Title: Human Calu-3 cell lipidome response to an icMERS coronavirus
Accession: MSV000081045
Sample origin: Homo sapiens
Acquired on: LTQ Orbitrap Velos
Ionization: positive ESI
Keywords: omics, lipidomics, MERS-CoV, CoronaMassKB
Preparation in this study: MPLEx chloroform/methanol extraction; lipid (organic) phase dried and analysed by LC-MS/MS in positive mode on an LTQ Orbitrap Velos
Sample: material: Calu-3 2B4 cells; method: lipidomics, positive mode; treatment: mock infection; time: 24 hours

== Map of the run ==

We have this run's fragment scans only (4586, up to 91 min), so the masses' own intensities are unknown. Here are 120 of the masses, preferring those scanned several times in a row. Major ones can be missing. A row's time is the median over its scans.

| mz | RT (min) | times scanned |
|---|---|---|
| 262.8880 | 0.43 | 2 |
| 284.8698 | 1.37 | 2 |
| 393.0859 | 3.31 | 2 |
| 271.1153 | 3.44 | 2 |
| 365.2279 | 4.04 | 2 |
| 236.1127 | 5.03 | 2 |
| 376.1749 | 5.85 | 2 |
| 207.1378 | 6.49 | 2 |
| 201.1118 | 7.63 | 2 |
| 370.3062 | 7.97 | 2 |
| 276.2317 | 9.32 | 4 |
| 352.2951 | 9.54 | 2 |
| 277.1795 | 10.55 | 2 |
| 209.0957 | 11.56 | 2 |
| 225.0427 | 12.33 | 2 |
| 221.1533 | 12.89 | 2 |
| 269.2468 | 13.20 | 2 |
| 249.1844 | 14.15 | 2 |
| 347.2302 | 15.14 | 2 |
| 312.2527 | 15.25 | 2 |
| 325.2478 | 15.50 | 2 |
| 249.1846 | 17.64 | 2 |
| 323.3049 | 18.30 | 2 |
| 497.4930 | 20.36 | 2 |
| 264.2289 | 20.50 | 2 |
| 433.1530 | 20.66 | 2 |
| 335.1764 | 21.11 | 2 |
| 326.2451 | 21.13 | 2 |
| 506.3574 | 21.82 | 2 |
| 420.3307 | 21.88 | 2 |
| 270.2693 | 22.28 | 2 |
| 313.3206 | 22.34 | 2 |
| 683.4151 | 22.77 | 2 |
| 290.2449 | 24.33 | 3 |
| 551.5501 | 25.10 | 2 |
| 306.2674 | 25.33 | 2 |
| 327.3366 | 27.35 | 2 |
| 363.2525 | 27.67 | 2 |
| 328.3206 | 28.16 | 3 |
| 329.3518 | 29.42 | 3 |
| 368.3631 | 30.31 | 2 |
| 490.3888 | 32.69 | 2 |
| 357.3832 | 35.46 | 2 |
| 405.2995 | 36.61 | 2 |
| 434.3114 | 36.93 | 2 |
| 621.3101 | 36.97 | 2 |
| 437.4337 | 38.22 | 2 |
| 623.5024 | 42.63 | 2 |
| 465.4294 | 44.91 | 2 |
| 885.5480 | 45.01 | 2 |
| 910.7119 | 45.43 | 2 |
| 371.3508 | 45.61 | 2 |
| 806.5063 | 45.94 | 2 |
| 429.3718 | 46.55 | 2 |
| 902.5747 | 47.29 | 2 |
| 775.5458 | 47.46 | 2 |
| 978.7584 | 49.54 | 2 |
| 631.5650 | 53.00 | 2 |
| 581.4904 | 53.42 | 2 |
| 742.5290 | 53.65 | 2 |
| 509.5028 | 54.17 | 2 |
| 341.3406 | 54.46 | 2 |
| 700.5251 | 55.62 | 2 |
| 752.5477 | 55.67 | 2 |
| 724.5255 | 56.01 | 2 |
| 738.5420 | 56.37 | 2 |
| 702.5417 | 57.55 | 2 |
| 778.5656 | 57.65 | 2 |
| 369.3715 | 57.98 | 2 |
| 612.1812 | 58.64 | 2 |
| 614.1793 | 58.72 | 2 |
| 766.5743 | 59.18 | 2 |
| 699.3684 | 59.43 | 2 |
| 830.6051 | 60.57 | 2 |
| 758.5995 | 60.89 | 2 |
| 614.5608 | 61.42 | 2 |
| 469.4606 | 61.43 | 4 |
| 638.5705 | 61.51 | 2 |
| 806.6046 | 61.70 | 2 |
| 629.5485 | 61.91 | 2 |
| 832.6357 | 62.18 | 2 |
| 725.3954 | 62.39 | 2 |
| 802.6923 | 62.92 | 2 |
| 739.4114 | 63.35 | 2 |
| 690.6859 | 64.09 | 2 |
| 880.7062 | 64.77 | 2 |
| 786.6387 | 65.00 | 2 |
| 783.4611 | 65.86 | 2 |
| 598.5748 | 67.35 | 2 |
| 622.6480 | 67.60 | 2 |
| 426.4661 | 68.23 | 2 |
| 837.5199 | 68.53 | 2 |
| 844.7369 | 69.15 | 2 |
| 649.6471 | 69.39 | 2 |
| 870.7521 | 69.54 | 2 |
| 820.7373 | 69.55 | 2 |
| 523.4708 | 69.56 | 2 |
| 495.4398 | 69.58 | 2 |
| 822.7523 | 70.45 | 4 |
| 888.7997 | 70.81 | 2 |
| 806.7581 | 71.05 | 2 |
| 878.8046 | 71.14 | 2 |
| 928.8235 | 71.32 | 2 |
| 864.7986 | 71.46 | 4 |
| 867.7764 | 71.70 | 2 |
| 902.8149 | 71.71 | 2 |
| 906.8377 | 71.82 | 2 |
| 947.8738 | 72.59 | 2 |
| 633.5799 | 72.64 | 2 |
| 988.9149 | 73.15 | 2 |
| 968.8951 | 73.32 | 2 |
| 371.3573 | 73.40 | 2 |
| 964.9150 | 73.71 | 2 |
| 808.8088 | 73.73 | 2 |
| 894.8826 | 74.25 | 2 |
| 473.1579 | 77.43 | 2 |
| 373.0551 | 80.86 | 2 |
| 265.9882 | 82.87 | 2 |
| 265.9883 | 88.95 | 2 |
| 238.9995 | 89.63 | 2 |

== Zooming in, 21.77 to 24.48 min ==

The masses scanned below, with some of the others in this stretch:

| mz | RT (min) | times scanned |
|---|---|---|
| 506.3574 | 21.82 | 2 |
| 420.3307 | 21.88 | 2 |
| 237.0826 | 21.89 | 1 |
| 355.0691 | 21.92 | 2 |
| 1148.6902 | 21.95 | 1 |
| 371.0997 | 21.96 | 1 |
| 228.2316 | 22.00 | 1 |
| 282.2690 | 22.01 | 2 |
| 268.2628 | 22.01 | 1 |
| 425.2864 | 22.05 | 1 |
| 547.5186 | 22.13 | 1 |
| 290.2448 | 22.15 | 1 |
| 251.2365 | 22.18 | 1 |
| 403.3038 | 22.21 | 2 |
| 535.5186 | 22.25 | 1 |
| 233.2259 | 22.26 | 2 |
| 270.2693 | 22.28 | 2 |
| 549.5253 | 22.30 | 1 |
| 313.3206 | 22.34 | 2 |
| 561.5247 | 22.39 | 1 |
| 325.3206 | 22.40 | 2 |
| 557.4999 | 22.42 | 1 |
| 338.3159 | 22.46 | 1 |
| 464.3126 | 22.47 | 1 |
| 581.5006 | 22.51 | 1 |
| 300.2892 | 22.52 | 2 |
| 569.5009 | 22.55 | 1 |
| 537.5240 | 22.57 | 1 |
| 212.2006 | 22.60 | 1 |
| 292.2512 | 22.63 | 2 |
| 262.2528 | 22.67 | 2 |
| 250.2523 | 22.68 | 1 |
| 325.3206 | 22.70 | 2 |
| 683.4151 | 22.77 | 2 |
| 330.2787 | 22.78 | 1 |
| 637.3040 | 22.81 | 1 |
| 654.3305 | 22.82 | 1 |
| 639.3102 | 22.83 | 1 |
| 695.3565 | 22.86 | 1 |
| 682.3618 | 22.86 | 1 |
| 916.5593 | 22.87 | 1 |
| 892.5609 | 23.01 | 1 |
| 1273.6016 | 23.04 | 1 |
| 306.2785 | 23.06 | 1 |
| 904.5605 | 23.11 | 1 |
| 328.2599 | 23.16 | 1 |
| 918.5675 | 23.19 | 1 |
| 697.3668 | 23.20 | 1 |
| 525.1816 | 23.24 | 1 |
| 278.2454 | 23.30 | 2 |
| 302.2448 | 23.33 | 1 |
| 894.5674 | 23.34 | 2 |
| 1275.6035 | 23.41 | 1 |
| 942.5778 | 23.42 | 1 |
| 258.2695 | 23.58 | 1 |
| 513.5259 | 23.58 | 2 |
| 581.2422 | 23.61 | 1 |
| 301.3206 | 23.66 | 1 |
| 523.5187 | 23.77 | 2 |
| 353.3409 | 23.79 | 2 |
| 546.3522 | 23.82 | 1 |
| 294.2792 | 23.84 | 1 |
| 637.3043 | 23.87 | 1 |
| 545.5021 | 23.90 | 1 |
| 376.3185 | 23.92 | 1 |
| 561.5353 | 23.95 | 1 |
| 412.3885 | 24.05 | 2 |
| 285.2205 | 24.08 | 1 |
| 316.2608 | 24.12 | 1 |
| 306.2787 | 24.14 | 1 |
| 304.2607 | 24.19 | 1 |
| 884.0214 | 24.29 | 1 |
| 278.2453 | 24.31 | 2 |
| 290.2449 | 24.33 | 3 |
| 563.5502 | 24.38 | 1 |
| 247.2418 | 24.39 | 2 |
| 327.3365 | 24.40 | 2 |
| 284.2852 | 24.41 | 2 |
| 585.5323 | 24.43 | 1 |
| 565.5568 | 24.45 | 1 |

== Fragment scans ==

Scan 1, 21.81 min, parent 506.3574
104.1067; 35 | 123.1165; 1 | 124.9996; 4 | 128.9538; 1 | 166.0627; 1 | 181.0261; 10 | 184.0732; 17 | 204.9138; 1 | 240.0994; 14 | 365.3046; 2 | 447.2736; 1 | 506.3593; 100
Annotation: [M+H]+ of LPC O-18:2, C26H52NO6P.
Peaks:
506.3593: C26H53NO6P+ precursor
365.3046: C23H41O3+
240.0994: C8H19NO5P+
184.0732: C5H15NO4P+
181.0261: C5H10O5P+
124.9996: C2H6O4P+
104.1067: C5H14NO+

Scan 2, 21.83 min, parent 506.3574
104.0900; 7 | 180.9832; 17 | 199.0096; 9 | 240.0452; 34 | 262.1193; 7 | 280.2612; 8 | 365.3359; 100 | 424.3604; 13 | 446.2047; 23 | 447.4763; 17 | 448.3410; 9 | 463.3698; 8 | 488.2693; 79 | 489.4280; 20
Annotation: Ion formula probably C26H53NO6P+. A better scan would help confirm this.

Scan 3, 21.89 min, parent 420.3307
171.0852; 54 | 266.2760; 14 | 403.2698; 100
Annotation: Ion formula probably C22H46NO6+. A better scan would help confirm this. Much of the strong signal is not assigned to this ion.

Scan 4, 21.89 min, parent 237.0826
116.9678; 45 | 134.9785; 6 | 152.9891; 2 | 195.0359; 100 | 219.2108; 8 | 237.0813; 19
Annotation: Reads as inorganic or metal-containing ion.

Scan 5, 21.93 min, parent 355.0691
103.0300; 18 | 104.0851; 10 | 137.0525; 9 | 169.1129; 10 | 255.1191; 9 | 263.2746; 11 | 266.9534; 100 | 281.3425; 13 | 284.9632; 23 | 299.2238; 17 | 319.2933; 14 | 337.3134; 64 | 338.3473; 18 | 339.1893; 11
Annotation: Reads as siloxane background ion. A better scan would help confirm this.

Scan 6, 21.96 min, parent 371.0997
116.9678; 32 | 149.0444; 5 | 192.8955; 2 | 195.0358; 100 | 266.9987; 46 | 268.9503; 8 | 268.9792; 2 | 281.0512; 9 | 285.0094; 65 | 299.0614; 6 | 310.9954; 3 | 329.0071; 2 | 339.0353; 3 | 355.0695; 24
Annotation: Reads as siloxane background ion.

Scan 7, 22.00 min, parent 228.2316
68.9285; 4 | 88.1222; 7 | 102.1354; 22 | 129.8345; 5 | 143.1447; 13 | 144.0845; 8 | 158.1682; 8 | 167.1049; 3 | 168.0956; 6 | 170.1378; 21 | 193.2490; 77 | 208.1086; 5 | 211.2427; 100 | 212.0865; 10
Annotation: Ion formula probably C14H30NO+. A better scan would help confirm this. Much of the strong signal is not assigned to this ion.

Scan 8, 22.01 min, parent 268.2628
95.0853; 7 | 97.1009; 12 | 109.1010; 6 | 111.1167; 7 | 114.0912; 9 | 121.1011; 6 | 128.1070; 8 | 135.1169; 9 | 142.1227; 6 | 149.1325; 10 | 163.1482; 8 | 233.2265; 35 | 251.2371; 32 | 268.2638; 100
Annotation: Tentatively the lipid FA 17:1 amide (C17H33NO, [M+H]+).
Peaks:
268.2638: C17H34NO+ precursor
251.2371: C17H31O+
233.2265: C17H29+
142.1227: C8H16NO+
135.1169: C10H15+
128.1070: C7H14NO+
121.1011: C9H13+
114.0912: C6H12NO+
111.1167: C8H15+
109.1010: C8H13+
97.1009: C7H13+
95.0853: C7H11+

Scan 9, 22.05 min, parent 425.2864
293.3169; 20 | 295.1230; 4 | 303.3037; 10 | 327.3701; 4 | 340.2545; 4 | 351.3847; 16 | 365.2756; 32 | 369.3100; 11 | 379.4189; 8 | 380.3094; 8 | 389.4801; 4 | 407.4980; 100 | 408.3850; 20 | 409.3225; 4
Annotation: Ion formula probably C22H42NaO6+. This ion alone may not settle the call. Much of the strong signal is not assigned to this ion.

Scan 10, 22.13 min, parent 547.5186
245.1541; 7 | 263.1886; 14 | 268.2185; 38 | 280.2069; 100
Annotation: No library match. Tentative formulas, best first: C35H67N2O2+ 0.88. If right, neutral C35H66N2O2, [M+H]+.

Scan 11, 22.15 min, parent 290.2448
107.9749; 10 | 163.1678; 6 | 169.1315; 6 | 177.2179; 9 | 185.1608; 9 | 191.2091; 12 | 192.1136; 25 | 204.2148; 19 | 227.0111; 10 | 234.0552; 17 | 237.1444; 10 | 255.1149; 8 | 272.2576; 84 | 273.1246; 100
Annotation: Composition C17H33NNaO+; not identified further. This ion alone may not settle the call. Much of the strong signal is not assigned to this ion.

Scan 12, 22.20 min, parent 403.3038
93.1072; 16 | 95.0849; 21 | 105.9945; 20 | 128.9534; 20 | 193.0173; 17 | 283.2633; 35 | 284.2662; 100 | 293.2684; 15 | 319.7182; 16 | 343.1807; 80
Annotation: Ion formula probably C22H43O6+. A better scan would help confirm this.

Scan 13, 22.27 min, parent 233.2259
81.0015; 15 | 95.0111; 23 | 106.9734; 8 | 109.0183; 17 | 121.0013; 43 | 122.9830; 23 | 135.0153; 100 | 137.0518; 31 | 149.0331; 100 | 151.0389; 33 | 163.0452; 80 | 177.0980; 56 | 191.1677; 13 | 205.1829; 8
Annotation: Composition C17H29+; not identified further. A better scan would help confirm this. Much of the strong signal is not assigned to this ion.

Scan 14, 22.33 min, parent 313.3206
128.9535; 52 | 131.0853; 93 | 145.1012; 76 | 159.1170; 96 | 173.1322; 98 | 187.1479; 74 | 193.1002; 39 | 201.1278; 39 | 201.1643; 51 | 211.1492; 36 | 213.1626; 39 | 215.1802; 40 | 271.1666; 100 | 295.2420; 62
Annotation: Composition C19H41N2O+; not identified further. A better scan would help confirm this.

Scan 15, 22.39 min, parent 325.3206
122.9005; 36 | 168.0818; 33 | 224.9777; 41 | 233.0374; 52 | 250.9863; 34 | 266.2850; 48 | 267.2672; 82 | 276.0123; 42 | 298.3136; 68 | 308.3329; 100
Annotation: Composition C20H41N2O+; not identified further. A better scan would help confirm this. Much of the strong signal is not assigned to this ion.

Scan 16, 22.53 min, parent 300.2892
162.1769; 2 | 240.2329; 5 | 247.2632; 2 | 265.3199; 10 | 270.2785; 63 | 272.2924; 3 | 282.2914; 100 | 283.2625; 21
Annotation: Composition C18H38NO2+; not identified further. Much of the strong signal is not assigned to this ion.

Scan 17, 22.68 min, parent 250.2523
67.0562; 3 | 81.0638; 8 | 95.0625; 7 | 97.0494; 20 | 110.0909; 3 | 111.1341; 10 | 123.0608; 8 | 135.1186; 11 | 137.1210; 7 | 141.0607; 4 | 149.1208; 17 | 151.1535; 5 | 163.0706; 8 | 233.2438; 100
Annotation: Ion formula probably C17H32N+. This ion alone may not settle the call. Much of the strong signal is not assigned to this ion.

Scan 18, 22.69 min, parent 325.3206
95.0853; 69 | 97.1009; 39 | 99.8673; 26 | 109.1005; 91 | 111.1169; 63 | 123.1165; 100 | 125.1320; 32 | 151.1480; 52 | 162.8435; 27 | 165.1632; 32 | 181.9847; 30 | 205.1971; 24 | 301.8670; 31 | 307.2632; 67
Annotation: Ion formula probably C20H41N2O+. A better scan would help confirm this.
Peaks:
165.1632: C12H21+
151.1480: C11H19+
125.1320: C9H17+
123.1165: C9H15+
111.1169: C8H15+
109.1005: C8H13+
97.1009: C7H13+
95.0853: C7H11+

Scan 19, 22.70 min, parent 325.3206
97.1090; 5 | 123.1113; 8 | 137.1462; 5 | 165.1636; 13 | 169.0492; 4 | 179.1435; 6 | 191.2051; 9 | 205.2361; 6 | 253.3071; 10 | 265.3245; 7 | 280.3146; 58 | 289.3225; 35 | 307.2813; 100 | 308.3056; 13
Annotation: Ion formula probably C20H41N2O+. A better scan would help confirm this. Much of the strong signal is not assigned to this ion.

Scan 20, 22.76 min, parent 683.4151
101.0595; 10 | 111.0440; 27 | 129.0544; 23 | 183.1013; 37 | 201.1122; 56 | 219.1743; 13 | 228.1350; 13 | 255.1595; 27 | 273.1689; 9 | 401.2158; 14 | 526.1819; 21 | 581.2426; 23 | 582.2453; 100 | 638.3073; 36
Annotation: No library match. No formula scored well. Low-mass fragments fit 129.0544 C6H9O3+, 111.0440 C6H7O2+, 101.0595 C5H9O2+.

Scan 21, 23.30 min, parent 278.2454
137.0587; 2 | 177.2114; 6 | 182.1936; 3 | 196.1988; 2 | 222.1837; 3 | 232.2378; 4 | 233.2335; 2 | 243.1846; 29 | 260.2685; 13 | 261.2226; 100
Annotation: Ion formula probably C16H33NNaO+. This ion alone may not settle the call.

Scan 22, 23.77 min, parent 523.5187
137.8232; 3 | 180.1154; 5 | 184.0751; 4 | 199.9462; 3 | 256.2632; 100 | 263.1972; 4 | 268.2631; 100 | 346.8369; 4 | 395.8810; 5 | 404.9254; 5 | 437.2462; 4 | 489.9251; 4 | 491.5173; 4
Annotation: C33H67N2O2+; most likely C33H66N2O2 as [M+H]+. No structure assigned. Likely class: Fatty Acyls.
Chance of each structure for C33H66N2O2 [M+H]+:
N-[(hexadecanoylamino)methyl]hexadecanamide, CCCCCCCCCCCCCCCC(=O)NCNC(=O)CCCCCCCCCCCCCCC (0.48)
not listed (0.52)
Peaks:
268.2631: C17H34NO+
256.2632: C16H34NO+

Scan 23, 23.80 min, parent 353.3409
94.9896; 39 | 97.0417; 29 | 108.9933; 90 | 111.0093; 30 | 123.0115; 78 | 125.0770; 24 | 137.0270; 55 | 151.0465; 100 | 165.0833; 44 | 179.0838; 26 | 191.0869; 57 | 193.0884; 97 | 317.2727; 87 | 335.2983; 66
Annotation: Composition C23H45O2+; not identified further. A better scan would help confirm this. Much of the strong signal is not assigned to this ion.

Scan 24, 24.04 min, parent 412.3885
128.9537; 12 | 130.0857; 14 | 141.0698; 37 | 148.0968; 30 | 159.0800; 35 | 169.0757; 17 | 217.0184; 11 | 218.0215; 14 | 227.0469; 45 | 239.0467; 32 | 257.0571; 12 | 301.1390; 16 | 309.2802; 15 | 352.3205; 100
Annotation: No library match. No formula scored well. Low-mass fragments fit 148.0968 C6H14NO3+, 141.0698 C11H9+.

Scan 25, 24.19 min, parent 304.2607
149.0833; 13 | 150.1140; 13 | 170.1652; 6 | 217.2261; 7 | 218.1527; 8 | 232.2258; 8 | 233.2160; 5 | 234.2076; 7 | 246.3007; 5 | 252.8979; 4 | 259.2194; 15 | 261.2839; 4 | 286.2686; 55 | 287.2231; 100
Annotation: Composition C18H35NNaO+; not identified further. This ion alone may not settle the call.

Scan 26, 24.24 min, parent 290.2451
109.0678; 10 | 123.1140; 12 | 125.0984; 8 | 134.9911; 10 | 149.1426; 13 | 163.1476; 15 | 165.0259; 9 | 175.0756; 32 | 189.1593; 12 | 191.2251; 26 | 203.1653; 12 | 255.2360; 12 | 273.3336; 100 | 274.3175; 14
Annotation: Ion formula probably C17H33NNaO+. This ion alone may not settle the call. Much of the strong signal is not assigned to this ion.

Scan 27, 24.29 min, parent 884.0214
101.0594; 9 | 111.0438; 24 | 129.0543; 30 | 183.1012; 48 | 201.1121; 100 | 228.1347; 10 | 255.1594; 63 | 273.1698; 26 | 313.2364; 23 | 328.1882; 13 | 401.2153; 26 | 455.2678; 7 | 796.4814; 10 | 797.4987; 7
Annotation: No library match. No formula scored well. Low-mass fragments fit 129.0543 C6H9O3+, 111.0438 C6H7O2+, 101.0594 C5H9O2+.

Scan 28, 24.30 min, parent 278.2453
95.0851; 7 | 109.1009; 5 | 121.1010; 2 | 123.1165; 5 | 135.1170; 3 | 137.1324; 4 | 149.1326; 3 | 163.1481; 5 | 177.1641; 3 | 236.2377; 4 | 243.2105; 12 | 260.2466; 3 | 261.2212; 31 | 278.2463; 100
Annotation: Ion formula probably C16H33NNaO+. This ion alone may not settle the call.

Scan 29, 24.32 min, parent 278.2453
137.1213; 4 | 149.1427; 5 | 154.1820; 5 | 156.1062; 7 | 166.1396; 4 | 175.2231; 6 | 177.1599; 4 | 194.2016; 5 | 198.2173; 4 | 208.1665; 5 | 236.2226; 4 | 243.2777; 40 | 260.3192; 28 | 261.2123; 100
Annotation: Ion formula probably C16H33NNaO+. This ion alone may not settle the call. Much of the strong signal is not assigned to this ion.

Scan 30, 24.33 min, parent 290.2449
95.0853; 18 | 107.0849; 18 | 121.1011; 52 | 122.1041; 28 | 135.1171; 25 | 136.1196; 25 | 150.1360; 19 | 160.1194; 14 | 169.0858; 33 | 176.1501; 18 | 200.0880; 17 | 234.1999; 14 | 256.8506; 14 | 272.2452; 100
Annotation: Composition C17H33NNaO+; not identified further. This ion alone may not settle the call.

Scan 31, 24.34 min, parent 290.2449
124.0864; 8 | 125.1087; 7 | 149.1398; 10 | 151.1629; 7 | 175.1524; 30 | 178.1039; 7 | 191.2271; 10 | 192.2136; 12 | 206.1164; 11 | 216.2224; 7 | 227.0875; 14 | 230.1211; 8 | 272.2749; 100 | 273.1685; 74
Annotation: Composition C17H33NNaO+; not identified further. This ion alone may not settle the call. Much of the strong signal is not assigned to this ion.

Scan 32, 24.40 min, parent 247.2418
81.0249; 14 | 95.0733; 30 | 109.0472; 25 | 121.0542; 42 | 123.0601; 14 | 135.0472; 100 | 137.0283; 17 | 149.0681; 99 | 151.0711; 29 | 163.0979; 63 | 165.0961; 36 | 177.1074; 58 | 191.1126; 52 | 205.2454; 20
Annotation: Composition C18H31+; not identified further. A better scan would help confirm this. Much of the strong signal is not assigned to this ion.

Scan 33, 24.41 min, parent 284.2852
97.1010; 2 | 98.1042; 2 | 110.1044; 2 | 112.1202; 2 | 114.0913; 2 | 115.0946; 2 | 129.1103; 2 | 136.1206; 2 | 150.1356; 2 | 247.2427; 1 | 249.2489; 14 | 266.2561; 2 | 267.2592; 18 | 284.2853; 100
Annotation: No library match. No formula scored well. Losses from the precursor: NH3 to 267.2592, H2O + NH3 to 249.2489.

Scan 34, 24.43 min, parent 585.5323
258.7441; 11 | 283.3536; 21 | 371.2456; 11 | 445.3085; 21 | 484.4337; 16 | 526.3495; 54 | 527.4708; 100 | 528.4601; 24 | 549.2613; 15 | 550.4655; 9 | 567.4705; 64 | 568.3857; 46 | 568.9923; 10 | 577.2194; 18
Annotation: Ion formula probably C36H70N2NaO2+. This ion alone may not settle the call. Much of the strong signal is not assigned to this ion.

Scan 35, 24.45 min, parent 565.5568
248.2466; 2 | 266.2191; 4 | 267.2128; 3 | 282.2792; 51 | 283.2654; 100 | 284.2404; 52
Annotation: Ion formula probably C36H71N2O2+. What was isolated is the M+2 isotope of that ion.

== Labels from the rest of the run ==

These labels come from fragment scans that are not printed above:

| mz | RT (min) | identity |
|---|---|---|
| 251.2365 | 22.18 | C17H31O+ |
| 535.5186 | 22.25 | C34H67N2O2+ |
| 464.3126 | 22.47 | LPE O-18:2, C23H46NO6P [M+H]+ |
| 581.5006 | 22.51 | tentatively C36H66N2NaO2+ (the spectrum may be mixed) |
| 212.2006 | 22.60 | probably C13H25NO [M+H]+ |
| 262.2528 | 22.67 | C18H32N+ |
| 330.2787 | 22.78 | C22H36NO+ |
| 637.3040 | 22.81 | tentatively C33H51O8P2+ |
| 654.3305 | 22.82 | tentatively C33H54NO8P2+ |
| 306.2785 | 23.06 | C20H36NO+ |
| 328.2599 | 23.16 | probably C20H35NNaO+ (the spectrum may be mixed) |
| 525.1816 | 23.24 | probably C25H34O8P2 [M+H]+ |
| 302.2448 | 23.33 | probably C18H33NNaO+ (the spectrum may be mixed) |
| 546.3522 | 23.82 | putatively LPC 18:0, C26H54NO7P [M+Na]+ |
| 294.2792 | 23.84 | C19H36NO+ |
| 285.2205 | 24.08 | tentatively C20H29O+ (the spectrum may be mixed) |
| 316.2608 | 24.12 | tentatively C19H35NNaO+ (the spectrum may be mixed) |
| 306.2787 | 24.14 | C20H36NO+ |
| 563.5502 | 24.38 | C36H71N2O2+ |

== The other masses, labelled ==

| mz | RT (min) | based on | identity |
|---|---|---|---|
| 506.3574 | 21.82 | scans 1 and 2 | LPC O-18:2, C26H52NO6P [M+H]+ |
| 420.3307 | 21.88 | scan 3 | tentatively C22H46NO6+ (the spectrum may be mixed) |
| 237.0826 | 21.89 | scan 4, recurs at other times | probably an inorganic or metal-containing ion (perhaps background, or a peak's tail) |
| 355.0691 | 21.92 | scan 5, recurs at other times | probably a siloxane background ion (perhaps background, or a peak's tail) |
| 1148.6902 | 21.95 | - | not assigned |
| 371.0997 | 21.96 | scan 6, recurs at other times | probably a siloxane background ion (perhaps background, or a peak's tail) |
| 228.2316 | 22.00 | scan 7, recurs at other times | tentatively C14H30NO+ (the spectrum may be mixed) (perhaps background, or a peak's tail) |
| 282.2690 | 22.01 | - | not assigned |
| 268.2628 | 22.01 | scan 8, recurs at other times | tentatively FA 17:1 amide, C17H33NO [M+H]+, usually a lab contaminant (perhaps background, or a peak's tail) |
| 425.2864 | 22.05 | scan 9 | tentatively C22H42NaO6+ (the spectrum may be mixed) |
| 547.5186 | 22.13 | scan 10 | not assigned |
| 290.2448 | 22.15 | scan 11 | probably C17H33NNaO+ (the spectrum may be mixed) |
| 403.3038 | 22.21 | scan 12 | tentatively C22H43O6+ |
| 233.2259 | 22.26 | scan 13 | probably C17H29+ (the spectrum may be mixed) |
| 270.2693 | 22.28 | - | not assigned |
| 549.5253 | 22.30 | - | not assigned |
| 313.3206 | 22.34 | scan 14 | probably C19H41N2O+ |
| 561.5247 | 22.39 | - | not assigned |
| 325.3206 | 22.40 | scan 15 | probably C20H41N2O+ (the spectrum may be mixed) |
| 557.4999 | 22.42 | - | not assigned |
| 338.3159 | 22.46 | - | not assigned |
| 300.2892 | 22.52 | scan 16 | probably C18H38NO2+ (the spectrum may be mixed) |
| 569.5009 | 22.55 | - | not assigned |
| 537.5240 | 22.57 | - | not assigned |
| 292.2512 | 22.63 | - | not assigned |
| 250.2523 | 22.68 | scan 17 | tentatively C17H32N+ (the spectrum may be mixed) |
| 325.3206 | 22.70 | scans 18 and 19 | tentatively C20H41N2O+ |
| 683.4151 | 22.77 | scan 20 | not assigned |
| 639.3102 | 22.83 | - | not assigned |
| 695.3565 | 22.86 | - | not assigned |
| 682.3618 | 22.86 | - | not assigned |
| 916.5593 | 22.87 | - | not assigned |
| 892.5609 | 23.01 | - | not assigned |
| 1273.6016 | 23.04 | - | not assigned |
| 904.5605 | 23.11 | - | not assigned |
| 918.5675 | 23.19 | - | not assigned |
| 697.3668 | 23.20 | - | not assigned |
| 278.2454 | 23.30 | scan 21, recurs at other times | tentatively C16H33NNaO+ (perhaps background, or a peak's tail) |
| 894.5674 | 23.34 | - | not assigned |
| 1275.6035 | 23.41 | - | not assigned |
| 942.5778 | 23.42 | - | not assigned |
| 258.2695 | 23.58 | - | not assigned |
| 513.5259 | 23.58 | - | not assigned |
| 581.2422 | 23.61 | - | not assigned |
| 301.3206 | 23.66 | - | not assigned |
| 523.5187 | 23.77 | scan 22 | probably C33H66N2O2 [M+H]+ |
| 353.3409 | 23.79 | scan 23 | probably C23H45O2+ (the spectrum may be mixed) |
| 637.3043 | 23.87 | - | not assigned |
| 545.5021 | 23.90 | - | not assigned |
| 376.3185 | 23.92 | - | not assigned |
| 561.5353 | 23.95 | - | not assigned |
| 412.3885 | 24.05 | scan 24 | not assigned |
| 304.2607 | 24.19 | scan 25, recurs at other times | probably C18H35NNaO+ (perhaps background, or a peak's tail) |
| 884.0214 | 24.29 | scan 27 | not assigned |
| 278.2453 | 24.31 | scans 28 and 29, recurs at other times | tentatively C16H33NNaO+ (perhaps background, or a peak's tail) |
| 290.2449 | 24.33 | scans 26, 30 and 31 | tentatively C17H33NNaO+ (the spectrum may be mixed) |
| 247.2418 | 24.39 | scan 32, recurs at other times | probably C18H31+ (the spectrum may be mixed) (perhaps background, or a peak's tail) |
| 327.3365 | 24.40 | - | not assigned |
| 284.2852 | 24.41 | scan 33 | not assigned |
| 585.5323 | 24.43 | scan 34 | tentatively C36H70N2NaO2+ (the spectrum may be mixed) |
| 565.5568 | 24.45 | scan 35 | perhaps an isotope peak of C36H71N2O2+ |